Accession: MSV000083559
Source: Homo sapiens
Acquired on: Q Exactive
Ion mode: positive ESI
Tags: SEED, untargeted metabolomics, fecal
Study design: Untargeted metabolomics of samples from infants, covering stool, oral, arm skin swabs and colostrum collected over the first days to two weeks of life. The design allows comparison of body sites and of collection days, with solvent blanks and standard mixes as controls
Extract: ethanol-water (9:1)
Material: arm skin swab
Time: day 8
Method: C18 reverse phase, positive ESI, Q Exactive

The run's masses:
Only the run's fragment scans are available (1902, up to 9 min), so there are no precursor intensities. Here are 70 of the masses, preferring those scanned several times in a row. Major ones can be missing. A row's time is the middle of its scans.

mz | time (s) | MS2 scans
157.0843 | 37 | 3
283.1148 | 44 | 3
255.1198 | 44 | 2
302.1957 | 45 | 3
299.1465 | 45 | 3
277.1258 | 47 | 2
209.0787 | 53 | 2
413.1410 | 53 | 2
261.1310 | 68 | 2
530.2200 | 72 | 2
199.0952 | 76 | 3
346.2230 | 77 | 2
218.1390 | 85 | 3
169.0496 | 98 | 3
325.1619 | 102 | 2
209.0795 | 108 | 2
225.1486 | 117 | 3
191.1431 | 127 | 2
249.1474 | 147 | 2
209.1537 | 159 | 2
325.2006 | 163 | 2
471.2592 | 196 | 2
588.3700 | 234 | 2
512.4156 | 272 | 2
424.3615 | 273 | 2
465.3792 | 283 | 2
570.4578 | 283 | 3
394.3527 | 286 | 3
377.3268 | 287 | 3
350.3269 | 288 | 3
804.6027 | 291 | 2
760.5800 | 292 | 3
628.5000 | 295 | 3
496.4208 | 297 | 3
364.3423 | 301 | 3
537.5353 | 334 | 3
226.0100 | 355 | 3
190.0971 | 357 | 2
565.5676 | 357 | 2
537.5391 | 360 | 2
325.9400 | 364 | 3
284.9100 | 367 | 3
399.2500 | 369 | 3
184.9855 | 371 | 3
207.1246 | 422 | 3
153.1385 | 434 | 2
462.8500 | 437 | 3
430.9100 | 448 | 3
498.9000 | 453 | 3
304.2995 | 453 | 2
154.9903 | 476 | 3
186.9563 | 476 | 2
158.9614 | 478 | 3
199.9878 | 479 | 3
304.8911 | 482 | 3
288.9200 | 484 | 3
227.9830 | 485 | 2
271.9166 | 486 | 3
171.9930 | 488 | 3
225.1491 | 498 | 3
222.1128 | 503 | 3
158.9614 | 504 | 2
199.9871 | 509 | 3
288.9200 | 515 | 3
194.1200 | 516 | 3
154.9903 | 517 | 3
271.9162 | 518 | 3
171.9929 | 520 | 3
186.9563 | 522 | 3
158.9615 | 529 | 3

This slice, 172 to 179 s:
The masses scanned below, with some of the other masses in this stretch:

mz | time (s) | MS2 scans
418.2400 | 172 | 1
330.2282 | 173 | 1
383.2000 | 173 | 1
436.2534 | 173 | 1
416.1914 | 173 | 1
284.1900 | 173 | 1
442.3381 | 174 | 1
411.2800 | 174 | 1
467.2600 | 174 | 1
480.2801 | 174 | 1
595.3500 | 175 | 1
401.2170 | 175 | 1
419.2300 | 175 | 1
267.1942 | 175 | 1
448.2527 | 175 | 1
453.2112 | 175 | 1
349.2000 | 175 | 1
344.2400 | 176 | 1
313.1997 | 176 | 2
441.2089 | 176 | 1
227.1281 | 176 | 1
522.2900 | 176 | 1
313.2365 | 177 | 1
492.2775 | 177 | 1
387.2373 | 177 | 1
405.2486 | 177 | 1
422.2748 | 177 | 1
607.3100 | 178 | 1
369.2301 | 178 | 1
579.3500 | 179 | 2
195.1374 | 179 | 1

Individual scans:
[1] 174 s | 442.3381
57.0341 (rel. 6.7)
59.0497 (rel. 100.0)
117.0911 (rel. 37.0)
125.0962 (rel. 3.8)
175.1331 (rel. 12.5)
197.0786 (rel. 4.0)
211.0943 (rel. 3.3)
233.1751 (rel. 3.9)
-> [M+NH4]+ of C21H44O8, probably PPG (7), CC(O)COC(C)COC(C)COC(C)COC(C)COC(C)COC(C)CO. Class: Organooxygen compounds.
Chance of each structure for C21H44O8 [M+NH4]+: PPG (7), CC(O)COC(C)COC(C)COC(C)COC(C)COC(C)COC(C)CO (0.70); CC(O)COCC(C)OCC(C)OCC(C)OCC(C)OCC(C)OCC(C)O (0.05); something else (0.25)
Peak formulas, by exact mass: 175.1331 C9H19O3+; 117.0911 C6H13O2+; 59.0497 C3H7O+; 57.0341 C3H5O+

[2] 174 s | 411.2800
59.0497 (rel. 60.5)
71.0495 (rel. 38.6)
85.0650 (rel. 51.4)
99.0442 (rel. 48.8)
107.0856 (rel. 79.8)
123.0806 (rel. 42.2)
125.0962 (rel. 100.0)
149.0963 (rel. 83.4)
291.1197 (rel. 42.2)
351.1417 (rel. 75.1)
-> By mass alone: 149.0963 C10H13O+, 125.0962 C8H13O+, 123.0806 C8H11O+, 107.0856 C8H11+, 99.0442 C5H7O2+, 85.0650 C5H9O+, 71.0495 C4H7O+, 59.0497 C3H7O+. Formula: undetermined. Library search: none.

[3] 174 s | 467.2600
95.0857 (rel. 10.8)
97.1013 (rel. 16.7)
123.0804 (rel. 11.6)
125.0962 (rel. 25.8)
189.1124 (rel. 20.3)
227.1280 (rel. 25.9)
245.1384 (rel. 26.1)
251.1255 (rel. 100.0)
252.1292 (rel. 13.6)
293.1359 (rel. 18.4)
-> By mass alone: 125.0962 C8H13O+, 97.1013 C7H13+, 95.0857 C7H11+. Formula: undetermined. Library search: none.

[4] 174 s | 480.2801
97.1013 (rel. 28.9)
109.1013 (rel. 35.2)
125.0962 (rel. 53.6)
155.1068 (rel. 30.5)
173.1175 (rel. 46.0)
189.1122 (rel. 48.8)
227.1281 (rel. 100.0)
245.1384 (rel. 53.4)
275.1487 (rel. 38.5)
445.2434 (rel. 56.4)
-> Tentative composition C22H42NO10+.
Peak formulas, by exact mass: 445.2434 C22H37O9+ loss of H2O + NH3; 275.1487 C13H23O6+; 245.1384 C12H21O5+; 227.1281 C12H19O4+; 189.1122 C9H17O4+; 173.1175 C9H17O3+; 155.1068 C9H15O2+; 125.0962 C8H13O+; 109.1013 C8H13+; 97.1013 C7H13+

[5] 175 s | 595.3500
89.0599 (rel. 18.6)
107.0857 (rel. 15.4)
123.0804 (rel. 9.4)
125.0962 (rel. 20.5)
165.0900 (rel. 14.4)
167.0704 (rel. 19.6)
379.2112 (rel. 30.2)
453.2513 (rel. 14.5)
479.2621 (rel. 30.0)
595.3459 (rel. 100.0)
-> By mass alone: 125.0962 C8H13O+, 107.0857 C8H11+, 89.0599 C4H9O2+. Formula: undetermined. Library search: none.

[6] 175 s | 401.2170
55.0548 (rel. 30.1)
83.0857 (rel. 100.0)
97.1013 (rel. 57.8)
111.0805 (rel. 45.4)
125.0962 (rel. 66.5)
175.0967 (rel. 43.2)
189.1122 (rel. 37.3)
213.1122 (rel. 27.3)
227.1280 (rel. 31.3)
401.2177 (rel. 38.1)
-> Tentative composition C20H33O8+.
Peak formulas, by exact mass: 401.2177 C20H33O8+ precursor; 227.1280 C12H19O4+ loss of C8H14O4; 213.1122 C11H17O4+ loss of C9H16O4; 189.1122 C9H17O4+; 175.0967 C8H15O4+; 125.0962 C8H13O+; 111.0805 C7H11O+; 97.1013 C7H13+; 83.0857 C6H11+; 55.0548 C4H7+

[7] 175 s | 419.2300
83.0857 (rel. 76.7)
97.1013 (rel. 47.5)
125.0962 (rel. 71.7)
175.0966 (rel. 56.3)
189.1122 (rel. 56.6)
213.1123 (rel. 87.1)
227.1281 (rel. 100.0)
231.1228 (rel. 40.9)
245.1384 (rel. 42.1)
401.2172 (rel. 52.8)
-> Tentative composition C20H35O9+.
Peak formulas, by exact mass: 401.2172 C20H33O8+ loss of H2O; 245.1384 C12H21O5+ loss of C8H14O4; 231.1228 C11H19O5+ loss of C9H16O4; 227.1281 C12H19O4+ loss of C8H16O5; 213.1123 C11H17O4+; 189.1122 C9H17O4+; 175.0966 C8H15O4+; 125.0962 C8H13O+; 97.1013 C7H13+; 83.0857 C6H11+

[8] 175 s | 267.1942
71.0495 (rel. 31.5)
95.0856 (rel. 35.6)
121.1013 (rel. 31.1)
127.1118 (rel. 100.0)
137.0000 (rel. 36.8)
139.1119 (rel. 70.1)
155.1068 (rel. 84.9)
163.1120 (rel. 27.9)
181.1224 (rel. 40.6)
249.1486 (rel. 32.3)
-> Ion C16H27O3+, likely [M+H]+ of C16H26O3; structure open.
Peak formulas, by exact mass: 181.1224 C11H17O2+ loss of C5H10O; 163.1120 C11H15O+ loss of C5H12O2; 155.1068 C9H15O2+ loss of C7H12O; 139.1119 C9H15O+ loss of C7H12O2; 127.1118 C8H15O+ loss of C8H12O2; 121.1013 C9H13+ loss of C7H14O3; 95.0856 C7H11+ loss of C9H16O3; 71.0495 C4H7O+ loss of C12H20O2

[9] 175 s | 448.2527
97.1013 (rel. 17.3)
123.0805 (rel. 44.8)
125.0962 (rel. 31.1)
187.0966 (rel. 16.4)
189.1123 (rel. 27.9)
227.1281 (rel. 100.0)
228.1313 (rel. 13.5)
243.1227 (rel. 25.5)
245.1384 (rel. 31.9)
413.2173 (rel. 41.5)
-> Tentative composition C21H38NO9+.
Peak formulas, by exact mass: 413.2173 C21H33O8+ loss of H2O + NH3; 245.1384 C12H21O5+; 243.1227 C12H19O5+; 227.1281 C12H19O4+; 189.1123 C9H17O4+; 187.0966 C9H15O4+; 125.0962 C8H13O+; 123.0805 C8H11O+; 97.1013 C7H13+

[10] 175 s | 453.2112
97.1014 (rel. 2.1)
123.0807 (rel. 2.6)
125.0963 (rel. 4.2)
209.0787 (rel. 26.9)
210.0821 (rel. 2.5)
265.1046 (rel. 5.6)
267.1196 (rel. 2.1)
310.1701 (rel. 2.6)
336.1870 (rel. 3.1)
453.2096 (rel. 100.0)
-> Tentative composition C21H34NaO9+.
Peak formulas, by exact mass: 453.2096 C21H34NaO9+ precursor; 267.1196 C12H20NaO5+ loss of C9H14O4; 265.1046 C12H18NaO5+ loss of C9H16O4; 209.0787 C9H14NaO4+; 125.0963 C8H13O+; 123.0807 C8H11O+; 97.1014 C7H13+

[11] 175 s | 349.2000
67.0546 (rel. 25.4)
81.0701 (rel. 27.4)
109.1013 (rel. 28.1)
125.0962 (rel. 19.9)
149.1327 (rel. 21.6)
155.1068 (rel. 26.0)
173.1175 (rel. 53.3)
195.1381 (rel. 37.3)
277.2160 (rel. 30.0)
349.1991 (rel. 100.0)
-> Tentative composition C20H29O5+. A better scan would help confirm this.
Peak formulas, by exact mass: 349.1991 C20H29O5+ precursor; 277.2160 C18H29O2+ loss of C2O3; 195.1381 C12H19O2+ loss of C8H10O3; 173.1175 C9H17O3+ loss of C11H12O2; 155.1068 C9H15O2+ loss of C11H14O3; 149.1327 C11H17+; 125.0962 C8H13O+; 109.1013 C8H13+; 81.0701 C6H9+; 67.0546 C5H7+

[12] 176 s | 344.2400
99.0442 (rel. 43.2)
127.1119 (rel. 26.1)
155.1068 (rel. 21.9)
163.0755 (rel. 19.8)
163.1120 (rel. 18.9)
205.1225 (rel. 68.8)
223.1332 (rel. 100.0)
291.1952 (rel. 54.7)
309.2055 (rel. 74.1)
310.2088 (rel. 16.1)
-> By mass alone: 99.0442 C5H7O2+. Formula: undetermined. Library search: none.

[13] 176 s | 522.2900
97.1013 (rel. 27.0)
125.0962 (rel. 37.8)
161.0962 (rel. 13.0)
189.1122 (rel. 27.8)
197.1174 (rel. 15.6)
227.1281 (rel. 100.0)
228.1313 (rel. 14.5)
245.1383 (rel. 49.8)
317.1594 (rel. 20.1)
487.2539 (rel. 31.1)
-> Tentative composition C24H44NO11+.
Peak formulas, by exact mass: 487.2539 C24H39O10+ loss of H2O + NH3; 317.1594 C15H25O7+; 245.1383 C12H21O5+; 227.1281 C12H19O4+; 197.1174 C11H17O3+; 189.1122 C9H17O4+; 161.0962 C11H13O+; 125.0962 C8H13O+; 97.1013 C7H13+

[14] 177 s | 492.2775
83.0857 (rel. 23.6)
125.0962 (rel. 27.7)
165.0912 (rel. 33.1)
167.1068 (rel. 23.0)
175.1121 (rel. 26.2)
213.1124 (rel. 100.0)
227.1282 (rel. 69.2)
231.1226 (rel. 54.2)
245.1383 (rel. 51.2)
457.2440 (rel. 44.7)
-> Tentative composition C23H42NO10+.
Peak formulas, by exact mass: 457.2440 C23H37O9+ loss of H2O + NH3; 245.1383 C12H21O5+; 231.1226 C11H19O5+; 227.1282 C12H19O4+; 213.1124 C11H17O4+; 175.1121 C12H15O+; 167.1068 C10H15O2+; 165.0912 C10H13O2+; 125.0962 C8H13O+; 83.0857 C6H11+

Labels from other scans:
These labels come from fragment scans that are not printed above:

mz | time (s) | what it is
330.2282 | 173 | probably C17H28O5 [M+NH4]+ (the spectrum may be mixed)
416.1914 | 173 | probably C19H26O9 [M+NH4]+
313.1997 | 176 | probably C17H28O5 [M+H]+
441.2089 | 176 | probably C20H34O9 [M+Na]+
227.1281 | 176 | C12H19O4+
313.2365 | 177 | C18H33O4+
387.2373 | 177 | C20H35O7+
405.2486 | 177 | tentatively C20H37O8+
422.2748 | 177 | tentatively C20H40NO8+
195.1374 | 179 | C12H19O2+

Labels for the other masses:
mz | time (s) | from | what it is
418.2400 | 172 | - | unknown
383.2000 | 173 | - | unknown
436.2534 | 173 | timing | probably [M+NH4]+ of the molecule that gives 441.2089 (C20H34O9)
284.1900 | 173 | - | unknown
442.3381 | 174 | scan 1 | likely PPG (7), C21H44O8 [M+NH4]+, usually a lab contaminant
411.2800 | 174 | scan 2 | unknown
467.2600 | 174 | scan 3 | unknown
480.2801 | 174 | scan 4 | tentatively C22H42NO10+
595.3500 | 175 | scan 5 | unknown
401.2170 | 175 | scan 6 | tentatively C20H33O8+
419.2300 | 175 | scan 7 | tentatively C20H35O9+
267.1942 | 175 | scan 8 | probably C16H26O3 [M+H]+
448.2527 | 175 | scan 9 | tentatively C21H38NO9+
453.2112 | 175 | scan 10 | tentatively C21H34NaO9+
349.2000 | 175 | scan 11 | tentatively C20H29O5+
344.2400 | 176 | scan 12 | unknown
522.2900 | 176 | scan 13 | tentatively C24H44NO11+
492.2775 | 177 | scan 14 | tentatively C23H42NO10+
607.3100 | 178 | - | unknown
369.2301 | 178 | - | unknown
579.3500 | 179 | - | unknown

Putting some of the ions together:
- At 176 s, 2 masses probably come from one molecule, C20H34O9: 441.2089 [M+Na]+ and 436.2534 [M+NH4]+.